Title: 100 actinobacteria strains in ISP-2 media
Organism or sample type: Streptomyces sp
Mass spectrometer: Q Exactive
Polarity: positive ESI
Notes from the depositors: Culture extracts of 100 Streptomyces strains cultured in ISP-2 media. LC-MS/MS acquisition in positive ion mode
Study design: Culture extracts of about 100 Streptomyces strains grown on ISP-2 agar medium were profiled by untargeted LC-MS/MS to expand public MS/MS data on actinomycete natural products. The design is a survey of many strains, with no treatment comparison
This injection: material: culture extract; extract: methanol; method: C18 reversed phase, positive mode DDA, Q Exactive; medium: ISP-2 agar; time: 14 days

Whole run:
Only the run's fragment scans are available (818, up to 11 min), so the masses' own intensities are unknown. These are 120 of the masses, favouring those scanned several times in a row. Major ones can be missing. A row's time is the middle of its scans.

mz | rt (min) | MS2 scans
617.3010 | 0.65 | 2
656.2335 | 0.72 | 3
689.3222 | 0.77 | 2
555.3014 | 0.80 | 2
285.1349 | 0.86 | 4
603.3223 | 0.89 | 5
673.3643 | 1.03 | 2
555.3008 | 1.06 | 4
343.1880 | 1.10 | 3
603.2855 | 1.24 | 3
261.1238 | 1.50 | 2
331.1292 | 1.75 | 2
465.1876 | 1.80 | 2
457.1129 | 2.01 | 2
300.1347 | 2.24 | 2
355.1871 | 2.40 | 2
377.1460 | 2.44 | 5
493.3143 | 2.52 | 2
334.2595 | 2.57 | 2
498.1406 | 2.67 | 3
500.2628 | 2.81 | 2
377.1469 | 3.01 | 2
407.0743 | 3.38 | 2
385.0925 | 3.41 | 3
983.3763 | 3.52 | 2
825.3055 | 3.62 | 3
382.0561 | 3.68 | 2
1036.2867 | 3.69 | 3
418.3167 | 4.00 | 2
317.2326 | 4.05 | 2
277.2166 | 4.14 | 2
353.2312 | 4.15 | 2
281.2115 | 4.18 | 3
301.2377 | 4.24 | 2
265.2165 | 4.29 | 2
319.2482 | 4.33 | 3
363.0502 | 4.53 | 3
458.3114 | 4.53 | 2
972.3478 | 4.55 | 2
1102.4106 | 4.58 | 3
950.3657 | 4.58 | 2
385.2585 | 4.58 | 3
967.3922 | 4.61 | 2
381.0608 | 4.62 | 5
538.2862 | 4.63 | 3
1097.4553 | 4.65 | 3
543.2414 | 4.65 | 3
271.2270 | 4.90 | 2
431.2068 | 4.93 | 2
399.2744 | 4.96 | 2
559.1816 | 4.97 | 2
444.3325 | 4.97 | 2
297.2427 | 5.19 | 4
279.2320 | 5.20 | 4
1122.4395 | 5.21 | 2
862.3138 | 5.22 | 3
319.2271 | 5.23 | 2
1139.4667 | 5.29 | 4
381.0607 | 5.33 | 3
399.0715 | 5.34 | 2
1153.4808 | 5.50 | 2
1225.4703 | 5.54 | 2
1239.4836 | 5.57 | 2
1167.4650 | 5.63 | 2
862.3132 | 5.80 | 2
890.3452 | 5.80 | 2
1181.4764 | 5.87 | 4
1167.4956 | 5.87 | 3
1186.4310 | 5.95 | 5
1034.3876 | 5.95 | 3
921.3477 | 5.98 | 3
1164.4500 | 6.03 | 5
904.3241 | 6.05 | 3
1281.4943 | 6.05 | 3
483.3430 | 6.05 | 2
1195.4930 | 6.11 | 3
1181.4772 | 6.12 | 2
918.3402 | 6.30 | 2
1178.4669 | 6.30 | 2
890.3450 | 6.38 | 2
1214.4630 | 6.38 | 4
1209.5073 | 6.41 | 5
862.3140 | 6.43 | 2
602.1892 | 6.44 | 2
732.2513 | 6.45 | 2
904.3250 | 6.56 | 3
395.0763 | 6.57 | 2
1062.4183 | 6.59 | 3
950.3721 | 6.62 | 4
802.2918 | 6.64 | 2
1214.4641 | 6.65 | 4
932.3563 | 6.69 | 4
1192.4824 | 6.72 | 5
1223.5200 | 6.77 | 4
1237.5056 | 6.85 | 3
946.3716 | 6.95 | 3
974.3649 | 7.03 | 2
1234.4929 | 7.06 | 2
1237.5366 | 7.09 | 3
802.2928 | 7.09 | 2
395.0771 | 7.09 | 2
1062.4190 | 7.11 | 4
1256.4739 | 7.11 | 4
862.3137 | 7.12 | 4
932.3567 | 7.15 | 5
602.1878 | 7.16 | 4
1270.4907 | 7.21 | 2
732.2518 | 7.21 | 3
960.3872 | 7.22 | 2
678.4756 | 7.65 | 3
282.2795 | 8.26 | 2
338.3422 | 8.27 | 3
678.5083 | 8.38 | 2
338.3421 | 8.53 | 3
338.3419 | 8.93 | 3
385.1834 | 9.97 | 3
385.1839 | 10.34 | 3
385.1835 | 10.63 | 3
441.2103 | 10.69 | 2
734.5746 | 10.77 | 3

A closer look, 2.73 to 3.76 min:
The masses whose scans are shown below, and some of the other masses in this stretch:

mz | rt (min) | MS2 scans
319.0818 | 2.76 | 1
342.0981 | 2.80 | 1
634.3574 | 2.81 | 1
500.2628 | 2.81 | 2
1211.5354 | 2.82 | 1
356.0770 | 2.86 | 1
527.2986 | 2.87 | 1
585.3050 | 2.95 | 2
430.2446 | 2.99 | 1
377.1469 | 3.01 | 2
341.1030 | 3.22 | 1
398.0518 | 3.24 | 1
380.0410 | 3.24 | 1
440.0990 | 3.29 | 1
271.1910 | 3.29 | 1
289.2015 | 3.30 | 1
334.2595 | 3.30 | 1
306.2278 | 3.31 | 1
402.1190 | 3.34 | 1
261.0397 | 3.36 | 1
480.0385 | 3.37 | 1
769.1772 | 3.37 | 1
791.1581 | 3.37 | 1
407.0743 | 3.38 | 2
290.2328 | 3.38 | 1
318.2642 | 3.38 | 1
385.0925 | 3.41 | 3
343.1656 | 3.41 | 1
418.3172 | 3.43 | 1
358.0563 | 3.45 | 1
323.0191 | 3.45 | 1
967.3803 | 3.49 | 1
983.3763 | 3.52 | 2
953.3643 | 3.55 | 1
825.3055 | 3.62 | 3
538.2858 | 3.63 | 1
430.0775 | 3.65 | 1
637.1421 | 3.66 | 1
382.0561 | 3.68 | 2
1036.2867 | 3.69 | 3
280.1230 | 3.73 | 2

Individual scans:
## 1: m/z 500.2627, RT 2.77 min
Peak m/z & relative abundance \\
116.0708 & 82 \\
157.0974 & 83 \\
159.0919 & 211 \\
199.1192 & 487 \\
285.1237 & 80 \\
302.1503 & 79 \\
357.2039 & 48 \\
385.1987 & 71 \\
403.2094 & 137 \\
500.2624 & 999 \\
Likely formula C24H33N7O5 ([M+H]+, ion C24H34N7O5+).
Candidates for C24H33N7O5 [M+H]+, with the chance of each: 0.16 CC(=O)NC(CCCNC(=N)N)C(=O)NC(Cc1c[nH]c2ccccc12)C(=O)N1CCCC1C(=O)O (in silico); 0.84 not listed
Peak assignments: m/z 116.0708 C5H10NO2+; m/z 157.0974 C7H13N2O2+; m/z 159.0919 C10H11N2+; m/z 199.1192 C8H15N4O2+; m/z 285.1237 C16H17N2O3+; m/z 302.1503 C16H20N3O3+; m/z 357.2039 C18H25N6O2+; m/z 385.1987 C19H25N6O3+; m/z 403.2094 C19H27N6O4+ (C5H7NO lost); m/z 500.2624 precursor

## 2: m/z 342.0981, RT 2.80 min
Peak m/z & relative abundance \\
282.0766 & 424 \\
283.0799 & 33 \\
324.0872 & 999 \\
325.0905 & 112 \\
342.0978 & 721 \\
Composition C18H16NO6+; not identified further.
Peak assignments: m/z 282.0766 C16H12NO4+ (C2H4O2 lost); m/z 324.0872 C18H14NO5+ (H2O lost); m/z 342.0978 precursor

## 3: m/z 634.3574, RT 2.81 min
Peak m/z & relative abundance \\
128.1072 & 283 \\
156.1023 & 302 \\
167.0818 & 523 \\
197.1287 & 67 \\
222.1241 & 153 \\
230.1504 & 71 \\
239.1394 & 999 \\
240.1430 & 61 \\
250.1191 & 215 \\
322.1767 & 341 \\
Fragments with one fitting formula: 156.1023 C8H14NO2+, 128.1072 C7H14NO+.

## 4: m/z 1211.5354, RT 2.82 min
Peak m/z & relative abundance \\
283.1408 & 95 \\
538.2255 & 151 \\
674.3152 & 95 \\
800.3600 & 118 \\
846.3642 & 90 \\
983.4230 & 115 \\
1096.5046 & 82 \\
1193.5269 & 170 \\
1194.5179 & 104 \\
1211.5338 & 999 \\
Mass differences fit H2O to 1193.5269.

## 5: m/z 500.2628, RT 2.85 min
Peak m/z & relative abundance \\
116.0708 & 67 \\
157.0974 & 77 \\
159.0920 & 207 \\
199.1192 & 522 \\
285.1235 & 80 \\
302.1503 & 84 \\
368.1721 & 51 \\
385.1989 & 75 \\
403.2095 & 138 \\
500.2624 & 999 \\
Likely formula C24H33N7O5 ([M+H]+, ion C24H34N7O5+).
Candidates for C24H33N7O5 [M+H]+, with the chance of each: 0.16 CC(=O)NC(CCCNC(=N)N)C(=O)NC(Cc1c[nH]c2ccccc12)C(=O)N1CCCC1C(=O)O (in silico); 0.84 not listed
Peak assignments: m/z 116.0708 C5H10NO2+; m/z 157.0974 C7H13N2O2+; m/z 159.0920 C10H11N2+; m/z 199.1192 C8H15N4O2+; m/z 285.1235 C16H17N2O3+; m/z 302.1503 C16H20N3O3+; m/z 368.1721 C19H22N5O3+; m/z 403.2095 C19H27N6O4+ (C5H7NO lost); m/z 500.2624 precursor

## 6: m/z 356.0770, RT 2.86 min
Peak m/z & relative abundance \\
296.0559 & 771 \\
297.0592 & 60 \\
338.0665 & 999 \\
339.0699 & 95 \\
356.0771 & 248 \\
Formula only (level 4): C18H13NO7, [M+H]+.
Peak assignments: m/z 296.0559 C16H10NO5+ (C2H4O2 lost); m/z 338.0665 C18H12NO6+ (H2O lost); m/z 356.0771 precursor

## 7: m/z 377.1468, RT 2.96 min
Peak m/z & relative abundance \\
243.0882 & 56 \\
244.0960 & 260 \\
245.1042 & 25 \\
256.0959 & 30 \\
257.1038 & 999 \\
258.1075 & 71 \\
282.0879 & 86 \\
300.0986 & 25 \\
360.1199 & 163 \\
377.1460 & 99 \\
Likely Riboflavin, Cc1cc2nc3c(=O)[nH]c(=O)nc-3n(CC(O)C(O)C(O)CO)c2cc1C (C17H20N4O6, [M+H]+).
Candidates for C17H20N4O6 [M+H]+, with the chance of each: 0.81 Riboflavin, Cc1cc2nc3c(=O)[nH]c(=O)nc-3n(CC(O)C(O)C(O)CO)c2cc1C; 0.19 not listed
Peak assignments: m/z 243.0882 C12H11N4O2+; m/z 244.0960 C14H14NO3+; m/z 257.1038 C13H13N4O2+; m/z 282.0879 C15H12N3O3+; m/z 360.1199 C17H18N3O6+ (NH3 lost); m/z 377.1460 precursor

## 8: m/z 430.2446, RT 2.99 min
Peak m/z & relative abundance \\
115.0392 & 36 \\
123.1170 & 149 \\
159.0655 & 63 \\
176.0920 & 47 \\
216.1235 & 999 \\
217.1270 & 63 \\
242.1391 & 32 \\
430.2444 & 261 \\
Likely COC(=O)CCC(=O)OCCN1C(C)(C)CC(OC(=O)CCC(=O)OC)CC1(C)C (C21H35NO8, [M+H]+).
Candidates for C21H35NO8 [M+H]+, with the chance of each: 0.78 COC(=O)CCC(=O)OCCN1C(C)(C)CC(OC(=O)CCC(=O)OC)CC1(C)C; 0.22 not listed
Peak assignments: m/z 123.1170 C9H15+; m/z 159.0655 C7H11O4+; m/z 176.0920 C7H14NO4+; m/z 216.1235 C10H18NO4+; m/z 430.2444 precursor

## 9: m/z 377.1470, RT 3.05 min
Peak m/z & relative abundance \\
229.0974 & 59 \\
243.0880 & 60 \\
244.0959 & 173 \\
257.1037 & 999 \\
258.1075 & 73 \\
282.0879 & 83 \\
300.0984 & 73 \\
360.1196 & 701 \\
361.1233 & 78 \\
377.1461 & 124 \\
Likely Riboflavin, Cc1cc2nc3c(=O)[nH]c(=O)nc-3n(CC(O)C(O)C(O)CO)c2cc1C (C17H20N4O6, [M+H]+).
Candidates for C17H20N4O6 [M+H]+, with the chance of each: 0.81 Riboflavin, Cc1cc2nc3c(=O)[nH]c(=O)nc-3n(CC(O)C(O)C(O)CO)c2cc1C; 0.19 not listed
Peak assignments: m/z 229.0974 C13H13N2O2+; m/z 243.0880 C12H11N4O2+; m/z 244.0959 C14H14NO3+; m/z 257.1037 C13H13N4O2+; m/z 282.0879 C15H12N3O3+; m/z 300.0984 C15H14N3O4+ (C2H7NO2 lost); m/z 360.1196 C17H18N3O6+ (NH3 lost); m/z 377.1461 precursor

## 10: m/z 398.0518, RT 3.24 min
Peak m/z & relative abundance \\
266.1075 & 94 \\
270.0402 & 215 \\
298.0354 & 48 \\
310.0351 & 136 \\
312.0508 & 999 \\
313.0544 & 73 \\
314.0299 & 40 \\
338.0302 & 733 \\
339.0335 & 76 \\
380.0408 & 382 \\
Candidate ion formulas, none certain: C16H18BrFN3O3+ 0.87. The first would be C16H17BrFN3O3 as [M+H]+. Under C16H18BrFN3O3+: assigned ions: 380.0408 C16H16BrFN3O2+, 338.0302 C14H14BrFN3O+, 312.0508 C13H16BrFN3+, 310.0351 C13H14BrFN3+, 298.0354 C12H14BrFN3+, 266.1075 C16H13FN3+. Mass differences fit H2O to 380.0408, C2H4O2 to 338.0302, C3H2O3 to 312.0508.

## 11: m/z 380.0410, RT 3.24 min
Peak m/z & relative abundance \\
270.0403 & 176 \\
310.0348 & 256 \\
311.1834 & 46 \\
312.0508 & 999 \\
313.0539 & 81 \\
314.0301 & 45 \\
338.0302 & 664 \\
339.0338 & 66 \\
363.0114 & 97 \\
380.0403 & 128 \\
Candidate ion formulas, none certain: C20H14NO3S2+ 0.83. The first would be C20H13NO3S2 as [M+H]+. Under C20H14NO3S2+: fragments: 338.0302 C18H12NO2S2+, 314.0301 C16H12NO2S2+, 310.0348 C17H12NOS2+. Mass differences fit C2H2O to 338.0302.

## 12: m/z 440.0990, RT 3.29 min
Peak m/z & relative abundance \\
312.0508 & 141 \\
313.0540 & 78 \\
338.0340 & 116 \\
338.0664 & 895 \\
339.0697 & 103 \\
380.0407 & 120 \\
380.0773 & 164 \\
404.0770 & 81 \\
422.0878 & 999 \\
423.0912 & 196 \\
Mass differences fit H2O to 422.0878, C2H4O2 to 380.0773.

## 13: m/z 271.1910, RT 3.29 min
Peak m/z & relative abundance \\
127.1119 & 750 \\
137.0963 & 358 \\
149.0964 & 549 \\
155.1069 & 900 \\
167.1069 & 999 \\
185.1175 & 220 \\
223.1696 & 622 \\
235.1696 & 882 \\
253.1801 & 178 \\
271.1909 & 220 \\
Composition C15H27O4+; not identified further.
Peak assignments: m/z 127.1119 C8H15O+; m/z 137.0963 C9H13O+; m/z 149.0964 C10H13O+; m/z 155.1069 C9H15O2+; m/z 167.1069 C10H15O2+; m/z 185.1175 C10H17O3+ (C5H10O lost); m/z 223.1696 C14H23O2+ (CH4O2 lost); m/z 235.1696 C15H23O2+ (2 H2O lost); m/z 253.1801 C15H25O3+ (H2O lost); m/z 271.1909 precursor

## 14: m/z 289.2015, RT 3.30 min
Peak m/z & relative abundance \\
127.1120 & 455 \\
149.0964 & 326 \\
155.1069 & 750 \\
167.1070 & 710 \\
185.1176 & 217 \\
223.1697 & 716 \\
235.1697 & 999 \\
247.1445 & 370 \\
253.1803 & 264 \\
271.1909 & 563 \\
Candidate ion formulas, none certain: C15H29O5+ 0.89. The first would be C15H28O5 as [M+H]+. Under C15H29O5+: assigned product ions: 271.1909 C15H27O4+, 253.1803 C15H25O3+, 235.1697 C15H23O2+, 223.1697 C14H23O2+, 185.1176 C10H17O3+, 155.1069 C9H15O2+, 149.0964 C10H13O+, 127.1120 C8H15O+. Mass differences fit H2O to 271.1909, 2 H2O to 253.1803, 3 H2O to 235.1697.

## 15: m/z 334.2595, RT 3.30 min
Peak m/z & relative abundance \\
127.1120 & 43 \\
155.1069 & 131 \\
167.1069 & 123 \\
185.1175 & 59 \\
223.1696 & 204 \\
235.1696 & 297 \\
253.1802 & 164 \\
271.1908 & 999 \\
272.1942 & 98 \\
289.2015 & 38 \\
Likely formula C17H32O5 ([M+NH4]+, ion C17H36NO5+).
Peak assignments: m/z 127.1120 C8H15O+; m/z 155.1069 C9H15O2+; m/z 167.1069 C10H15O2+; m/z 223.1696 C14H23O2+; m/z 235.1696 C15H23O2+; m/z 253.1802 C15H25O3+; m/z 271.1908 C15H27O4+

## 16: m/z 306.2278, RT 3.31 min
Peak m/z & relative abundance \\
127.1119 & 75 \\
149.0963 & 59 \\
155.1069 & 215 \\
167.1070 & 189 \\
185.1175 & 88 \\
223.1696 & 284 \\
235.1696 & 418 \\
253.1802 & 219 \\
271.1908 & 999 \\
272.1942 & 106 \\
Likely formula C15H28O5 ([M+NH4]+, ion C15H32NO5+).
Peak assignments: m/z 127.1119 C8H15O+; m/z 149.0963 C10H13O+; m/z 155.1069 C9H15O2+; m/z 167.1070 C10H15O2+; m/z 223.1696 C14H23O2+; m/z 235.1696 C15H23O2+; m/z 253.1802 C15H25O3+ (2 H2O + NH3 lost); m/z 271.1908 C15H27O4+ (H2O + NH3 lost)

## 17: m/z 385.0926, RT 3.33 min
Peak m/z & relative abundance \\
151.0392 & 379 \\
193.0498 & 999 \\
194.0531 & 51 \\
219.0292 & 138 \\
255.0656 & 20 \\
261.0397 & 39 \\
Composition C20H17O8+; not identified further.
Peak assignments: m/z 151.0392 C8H7O3+; m/z 193.0498 C10H9O4+; m/z 219.0292 C11H7O5+

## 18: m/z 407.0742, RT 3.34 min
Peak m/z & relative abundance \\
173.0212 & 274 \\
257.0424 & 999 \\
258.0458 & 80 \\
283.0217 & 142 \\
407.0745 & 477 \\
Likely formula C20H16O8 ([M+Na]+, ion C20H16NaO8+).
Candidates for C20H16O8 [M+Na]+, with the chance of each: 0.21 SEK 15, Cc1cc(O)cc(O)c1C(=O)c1c(O)cc(O)cc1Cc1cc(O)cc(=O)o1; 0.79 not listed
Peak assignments: m/z 173.0212 C8H6NaO3+; m/z 257.0424 C12H10NaO5+; m/z 283.0217 C13H8NaO6+; m/z 407.0745 precursor

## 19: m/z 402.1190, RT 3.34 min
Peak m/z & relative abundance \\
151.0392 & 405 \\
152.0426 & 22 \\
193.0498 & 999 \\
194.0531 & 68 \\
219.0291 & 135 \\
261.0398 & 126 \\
Elutes with scan 18, and together they fit one molecule, C20H16O8, as [M+Na]+ there and [M+NH4]+ here. The ion is then C20H20NO8+.
Peak assignments: m/z 151.0392 C8H7O3+; m/z 193.0498 C10H9O4+; m/z 219.0291 C11H7O5+; m/z 261.0398 C13H9O6+

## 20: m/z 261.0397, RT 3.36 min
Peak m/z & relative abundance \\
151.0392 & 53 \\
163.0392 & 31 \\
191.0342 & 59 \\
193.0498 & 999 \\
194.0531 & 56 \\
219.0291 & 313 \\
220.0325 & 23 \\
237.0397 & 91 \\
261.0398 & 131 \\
Candidate ion formulas, none certain: C13H9O6+ 0.89. The first would be C13H8O6 as [M+H]+. Under C13H9O6+: fragment formulas: 219.0291 C11H7O5+, 191.0342 C10H7O4+. Mass differences fit C2H2O to 219.0291.

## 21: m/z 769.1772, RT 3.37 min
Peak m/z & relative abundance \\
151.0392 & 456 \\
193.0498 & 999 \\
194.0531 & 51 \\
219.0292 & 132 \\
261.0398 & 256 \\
Likely O=C1OCCOC(=O)c2ccc(cc2)C(=O)OCCOC(=O)c2ccc(cc2)C(=O)OCCOC(=O)c2ccc(cc2)C(=O)OCCOC(=O)c2ccc1cc2 (C40H32O16, [M+H]+).
Candidates for C40H32O16 [M+H]+, with the chance of each: 0.70 O=C1OCCOC(=O)c2ccc(cc2)C(=O)OCCOC(=O)c2ccc(cc2)C(=O)OCCOC(=O)c2ccc(cc2)C(=O)OCCOC(=O)c2ccc1cc2; 0.30 not listed
Peak assignments: m/z 151.0392 C8H7O3+; m/z 193.0498 C10H9O4+; m/z 219.0292 C11H7O5+; m/z 261.0398 C13H9O6+

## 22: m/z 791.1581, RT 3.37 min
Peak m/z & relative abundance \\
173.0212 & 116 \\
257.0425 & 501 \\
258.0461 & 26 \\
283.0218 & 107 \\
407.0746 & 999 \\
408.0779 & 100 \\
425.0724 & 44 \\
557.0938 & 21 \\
Elutes with scan 21, and the two masses fit one molecule, C40H32O16, as [M+H]+ there and [M+Na]+ here. The ion is then C40H32NaO16+.
Peak assignments: m/z 173.0212 C8H6NaO3+; m/z 257.0425 C12H10NaO5+; m/z 283.0218 C13H8NaO6+; m/z 425.0724 C18H17O12+

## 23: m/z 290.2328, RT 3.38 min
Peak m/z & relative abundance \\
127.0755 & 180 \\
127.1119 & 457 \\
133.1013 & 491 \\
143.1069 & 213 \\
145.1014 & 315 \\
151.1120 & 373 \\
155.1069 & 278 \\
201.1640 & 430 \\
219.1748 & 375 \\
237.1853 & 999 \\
Likely formula C15H28O4 ([M+NH4]+, ion C15H32NO4+).
Peak assignments: m/z 127.0755 C7H11O2+; m/z 127.1119 C8H15O+; m/z 133.1013 C10H13+; m/z 143.1069 C8H15O2+; m/z 145.1014 C11H13+; m/z 151.1120 C10H15O+; m/z 155.1069 C9H15O2+; m/z 201.1640 C15H21+; m/z 219.1748 C15H23O+; m/z 237.1853 C15H25O2+ (2 H2O + NH3 lost)

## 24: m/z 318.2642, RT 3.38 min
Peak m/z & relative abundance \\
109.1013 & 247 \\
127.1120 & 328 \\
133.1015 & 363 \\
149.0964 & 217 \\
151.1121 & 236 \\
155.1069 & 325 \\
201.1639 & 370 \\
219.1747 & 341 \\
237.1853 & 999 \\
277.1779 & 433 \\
Likely formula C17H32O4 ([M+NH4]+, ion C17H36NO4+).
Peak assignments: m/z 109.1013 C8H13+; m/z 127.1120 C8H15O+; m/z 133.1015 C10H13+; m/z 149.0964 C10H13O+; m/z 151.1121 C10H15O+; m/z 155.1069 C9H15O2+; m/z 201.1639 C15H21+; m/z 219.1747 C15H23O+; m/z 237.1853 C15H25O2+

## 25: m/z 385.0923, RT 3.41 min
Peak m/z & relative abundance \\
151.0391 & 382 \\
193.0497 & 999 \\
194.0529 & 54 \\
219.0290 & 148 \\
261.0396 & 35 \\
Elutes with scan 18, and the two masses fit one molecule, C20H16O8, as [M+Na]+ there and [M+H]+ here. That would make the ion C20H17O8+.
Peak assignments: m/z 151.0391 C8H7O3+; m/z 193.0497 C10H9O4+; m/z 219.0290 C11H7O5+

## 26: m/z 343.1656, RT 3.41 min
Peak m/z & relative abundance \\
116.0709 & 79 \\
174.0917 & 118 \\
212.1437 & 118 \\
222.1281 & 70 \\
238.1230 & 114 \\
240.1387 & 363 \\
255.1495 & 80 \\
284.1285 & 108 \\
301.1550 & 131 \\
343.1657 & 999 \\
Composition C19H23N2O4+; not identified further.
Peak assignments: m/z 116.0709 C5H10NO2+; m/z 174.0917 C11H12NO+; m/z 212.1437 C15H18N+; m/z 222.1281 C16H16N+; m/z 238.1230 C16H16NO+; m/z 240.1387 C16H18NO+; m/z 255.1495 C16H19N2O+ (C3H4O3 lost); m/z 284.1285 C17H18NO3+ (C2H5NO lost); m/z 301.1550 C17H21N2O3+ (C2H2O lost); m/z 343.1657 precursor

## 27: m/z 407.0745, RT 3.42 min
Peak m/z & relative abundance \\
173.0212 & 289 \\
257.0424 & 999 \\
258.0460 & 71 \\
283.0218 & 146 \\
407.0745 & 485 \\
Likely formula C20H16O8 ([M+Na]+, ion C20H16NaO8+). Likely class: Benzene and substituted derivatives.
Candidates for C20H16O8 [M+Na]+, with the chance of each: 0.21 SEK 15, Cc1cc(O)cc(O)c1C(=O)c1c(O)cc(O)cc1Cc1cc(O)cc(=O)o1; 0.79 not listed
Peak assignments: m/z 173.0212 C8H6NaO3+; m/z 257.0424 C12H10NaO5+; m/z 283.0218 C13H8NaO6+; m/z 407.0745 precursor

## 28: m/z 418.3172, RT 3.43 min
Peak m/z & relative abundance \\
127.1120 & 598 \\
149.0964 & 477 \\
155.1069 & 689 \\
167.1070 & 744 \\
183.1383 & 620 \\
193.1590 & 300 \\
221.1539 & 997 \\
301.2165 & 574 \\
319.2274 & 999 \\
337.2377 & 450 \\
Candidate ion formulas, none certain: C22H44NO6+ 0.75. Under C22H44NO6+: fragment formulas: 337.2377 C20H33O4+, 319.2274 C20H31O3+, 301.2165 C20H29O2+, 221.1539 C14H21O2+, 193.1590 C13H21O+, 183.1383 C11H19O2+, 167.1070 C10H15O2+, 155.1069 C9H15O2+, 149.0964 C10H13O+, 127.1120 C8H15O+.

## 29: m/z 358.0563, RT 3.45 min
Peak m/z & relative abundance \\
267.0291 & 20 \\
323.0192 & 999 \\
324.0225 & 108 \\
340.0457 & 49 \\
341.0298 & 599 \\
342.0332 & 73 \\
Candidate ion formulas, none certain: C17H12NO8+ 0.71; C18H16NO3S2+ 0.17. Under C17H12NO8+: fragments: 341.0298 C17H9O8+, 340.0457 C17H10NO7+. Mass differences fit NH3 to 341.0298, H2O + NH3 to 323.0192.

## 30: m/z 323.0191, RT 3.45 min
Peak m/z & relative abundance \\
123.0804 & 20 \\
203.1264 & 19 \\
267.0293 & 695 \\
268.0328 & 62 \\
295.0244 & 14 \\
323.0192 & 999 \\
Candidate ion formulas, none certain: C9H13N2O7P2+ 0.49; C12H12NaO7S+ 0.26.

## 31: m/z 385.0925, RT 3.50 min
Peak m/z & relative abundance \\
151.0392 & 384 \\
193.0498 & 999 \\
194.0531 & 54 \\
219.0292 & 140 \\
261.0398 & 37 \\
Elutes with scan 18, and the two masses fit one molecule, C20H16O8, as [M+Na]+ there and [M+H]+ here. The ion is then C20H17O8+.
Peak assignments: m/z 151.0392 C8H7O3+; m/z 193.0498 C10H9O4+; m/z 219.0292 C11H7O5+

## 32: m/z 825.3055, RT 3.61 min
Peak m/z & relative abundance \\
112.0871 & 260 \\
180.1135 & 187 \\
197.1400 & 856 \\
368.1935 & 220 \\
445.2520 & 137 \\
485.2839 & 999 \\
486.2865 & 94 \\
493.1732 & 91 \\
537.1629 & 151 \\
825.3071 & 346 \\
Unknown.

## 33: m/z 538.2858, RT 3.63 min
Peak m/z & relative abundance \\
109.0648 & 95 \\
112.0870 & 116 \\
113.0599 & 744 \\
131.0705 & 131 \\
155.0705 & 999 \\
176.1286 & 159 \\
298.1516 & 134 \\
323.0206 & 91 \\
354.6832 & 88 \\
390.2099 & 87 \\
Tentative composition C24H44NO12+.
Candidates for C24H40O12 [M+NH4]+, with the chance of each: 0.12 COC1CC(OC2C(C)OC(OC3C(C)OC(O)CC3OC)CC2OC(C)=O)OC(C)C1OC(C)=O; 0.06 O=C1CCOCCC(=O)OCCCOCCCOC(=O)CCOCCC(=O)OCCCOCCCO1; 0.05 O=C1CCOCCCOCCC(=O)OCCCOC(=O)CCOCCCOCCC(=O)OCCCO1; 0.77 not listed
Peak assignments: m/z 109.0648 C7H9O+; m/z 113.0599 C6H9O2+; m/z 131.0705 C6H11O3+; m/z 155.0705 C8H11O3+; m/z 176.1286 C8H18NO3+

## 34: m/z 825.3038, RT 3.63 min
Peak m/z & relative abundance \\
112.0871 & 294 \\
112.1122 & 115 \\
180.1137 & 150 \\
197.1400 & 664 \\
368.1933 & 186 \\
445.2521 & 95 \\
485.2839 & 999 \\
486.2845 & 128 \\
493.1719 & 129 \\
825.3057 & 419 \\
Fragments with one fitting formula: 112.1122 C7H14N+.

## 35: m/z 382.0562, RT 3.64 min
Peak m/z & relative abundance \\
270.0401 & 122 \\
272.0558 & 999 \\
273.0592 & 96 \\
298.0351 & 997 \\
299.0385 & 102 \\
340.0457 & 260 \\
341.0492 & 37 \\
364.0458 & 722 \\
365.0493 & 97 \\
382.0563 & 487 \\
Candidate ion formulas, none certain: C20H16NO3S2+ 0.71. The first would be C20H15NO3S2 as [M+H]+. Under C20H16NO3S2+: peaks explained: 364.0458 C20H14NO2S2+, 340.0457 C18H14NO2S2+, 298.0351 C16H12NOS2+, 270.0401 C15H12NS2+. Mass differences fit H2O to 364.0458, C2H2O to 340.0457.

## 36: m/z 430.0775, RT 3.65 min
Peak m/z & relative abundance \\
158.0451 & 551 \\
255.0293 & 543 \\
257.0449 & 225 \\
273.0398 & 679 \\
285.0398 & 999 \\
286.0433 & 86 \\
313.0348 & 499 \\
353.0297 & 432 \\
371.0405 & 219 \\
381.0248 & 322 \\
Likely formula C20H15NO10 ([M+H]+, ion C20H16NO10+).
Peak assignments: m/z 158.0451 C6H8NO4+; m/z 257.0449 C14H9O5+; m/z 273.0398 C14H9O6+; m/z 285.0398 C15H9O6+; m/z 313.0348 C16H9O7+; m/z 371.0405 C18H11O9+ (C2H5NO lost)

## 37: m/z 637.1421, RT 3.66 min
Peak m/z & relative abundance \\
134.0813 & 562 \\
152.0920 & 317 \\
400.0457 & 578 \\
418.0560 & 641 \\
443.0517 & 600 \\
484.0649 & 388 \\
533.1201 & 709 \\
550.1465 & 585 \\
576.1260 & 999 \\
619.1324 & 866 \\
Candidate ion formulas, none certain: C28H30ClN2O13+ 0.14. Mass differences fit H2O to 619.1324. Fragments with one fitting formula: 134.0813 C5H12NO3+.

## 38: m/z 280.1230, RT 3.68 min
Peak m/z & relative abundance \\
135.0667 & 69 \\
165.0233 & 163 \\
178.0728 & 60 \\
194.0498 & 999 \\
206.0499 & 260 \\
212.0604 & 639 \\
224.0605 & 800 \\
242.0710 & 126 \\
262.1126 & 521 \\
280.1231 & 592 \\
Tentative composition C12H18N5OS+.
Peak assignments: m/z 135.0667 C6H7N4+; m/z 165.0233 C6H5N4S+; m/z 178.0728 C7H8N5O+; m/z 194.0498 C7H8N5S+ (C5H10O lost); m/z 206.0499 C8H8N5S+ (C4H10O lost); m/z 212.0604 C7H10N5OS+ (C5H8 lost); m/z 224.0605 C8H10N5OS+ (C4H8 lost); m/z 262.1126 C12H16N5S+ (H2O lost); m/z 280.1231 precursor

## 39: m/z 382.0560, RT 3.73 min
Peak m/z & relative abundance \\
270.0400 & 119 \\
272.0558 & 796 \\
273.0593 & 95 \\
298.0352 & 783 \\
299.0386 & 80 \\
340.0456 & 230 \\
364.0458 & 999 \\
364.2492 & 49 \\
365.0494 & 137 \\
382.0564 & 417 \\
Candidate ion formulas, none certain: C19H12NO8+ 0.59; C20H16NO3S2+ 0.39. Under C19H12NO8+: fragment formulas: 364.0458 C19H10NO7+, 340.0456 C17H10NO7+, 298.0352 C15H8NO6+, 270.0400 C14H8NO5+. Mass differences fit H2O to 364.0458, C2H2O to 340.0456.

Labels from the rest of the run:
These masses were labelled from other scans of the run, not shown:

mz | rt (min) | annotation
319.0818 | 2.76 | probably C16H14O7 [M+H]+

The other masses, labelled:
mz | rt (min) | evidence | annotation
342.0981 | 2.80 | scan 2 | C18H16NO6+
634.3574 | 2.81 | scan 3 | not assigned
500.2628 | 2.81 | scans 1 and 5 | probably C24H33N7O5 [M+H]+
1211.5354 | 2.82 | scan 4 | not assigned
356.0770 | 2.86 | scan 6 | probably C18H13NO7 [M+H]+
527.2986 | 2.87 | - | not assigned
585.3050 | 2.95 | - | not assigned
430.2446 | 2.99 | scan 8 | likely COC(=O)CCC(=O)OCCN1C(C)(C)CC(OC(=O)CCC(=O)OC)CC1(C)C, C21H35NO8 [M+H]+, usually a lab contaminant
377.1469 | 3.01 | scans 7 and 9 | likely Riboflavin, C17H20N4O6 [M+H]+
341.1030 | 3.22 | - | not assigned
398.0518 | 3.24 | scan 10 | not assigned
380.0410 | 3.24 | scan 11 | not assigned
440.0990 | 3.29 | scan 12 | not assigned
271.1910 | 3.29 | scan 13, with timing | probably [M+H-H2O]+ of the molecule that gives 306.2278 (C15H28O5)
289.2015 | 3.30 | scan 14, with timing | probably [M+H]+ of the molecule that gives 306.2278 (C15H28O5)
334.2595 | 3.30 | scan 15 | probably C17H32O5 [M+NH4]+
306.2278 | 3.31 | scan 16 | probably C15H28O5 [M+NH4]+
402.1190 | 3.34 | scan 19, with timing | probably [M+NH4]+ of the molecule that gives 407.0743 (C20H16O8)
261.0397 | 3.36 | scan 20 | not assigned
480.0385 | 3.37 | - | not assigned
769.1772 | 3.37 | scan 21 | likely O=C1OCCOC(=O)c2ccc(cc2)C(=O)OCCOC(=O)c2ccc(cc2)C(=O)OCCOC(=O)c2ccc(cc2)C(=O)OCCOC(=O)c2ccc1cc2, C40H32O16 [M+H]+, usually a lab contaminant
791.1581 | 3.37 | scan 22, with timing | probably [M+Na]+ of the molecule that gives 769.1772 (C40H32O16), usually a lab contaminant
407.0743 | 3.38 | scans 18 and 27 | probably C20H16O8 [M+Na]+
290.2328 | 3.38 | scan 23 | probably C15H28O4 [M+NH4]+
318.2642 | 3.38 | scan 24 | probably C17H32O4 [M+NH4]+
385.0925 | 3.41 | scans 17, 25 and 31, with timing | probably [M+H]+ of the molecule that gives 407.0743 (C20H16O8)
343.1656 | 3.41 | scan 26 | C19H23N2O4+
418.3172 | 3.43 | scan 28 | not assigned
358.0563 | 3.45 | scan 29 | not assigned
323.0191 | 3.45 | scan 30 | not assigned
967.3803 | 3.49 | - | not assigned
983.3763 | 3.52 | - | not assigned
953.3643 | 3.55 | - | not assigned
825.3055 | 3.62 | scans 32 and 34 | not assigned
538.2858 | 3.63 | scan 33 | tentatively C24H44NO12+
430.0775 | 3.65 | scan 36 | probably C20H15NO10 [M+H]+
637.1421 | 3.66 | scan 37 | not assigned
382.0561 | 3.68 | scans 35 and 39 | not assigned
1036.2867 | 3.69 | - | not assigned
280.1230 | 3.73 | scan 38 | tentatively C12H18N5OS+

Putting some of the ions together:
- At 3.31 min, 3 masses probably come from one molecule, C15H28O5: 306.2278 [M+NH4]+, 289.2015 [M+H]+ and 271.1910 [M+H-H2O]+.
- At 3.37 min, 2 masses probably come from one molecule, likely O=C1OCCOC(=O)c2ccc(cc2)C(=O)OCCOC(=O)c2ccc(cc2)C(=O)OCCOC(=O)c2ccc(cc2)C(=O)OCCOC(=O)c2ccc1cc2 (C40H32O16), usually a lab contaminant: 769.1772 [M+H]+ and 791.1581 [M+Na]+.
- At 3.38 min, 3 masses probably come from one molecule, C20H16O8: 407.0743 [M+Na]+, 385.0925 [M+H]+ and 402.1190 [M+NH4]+.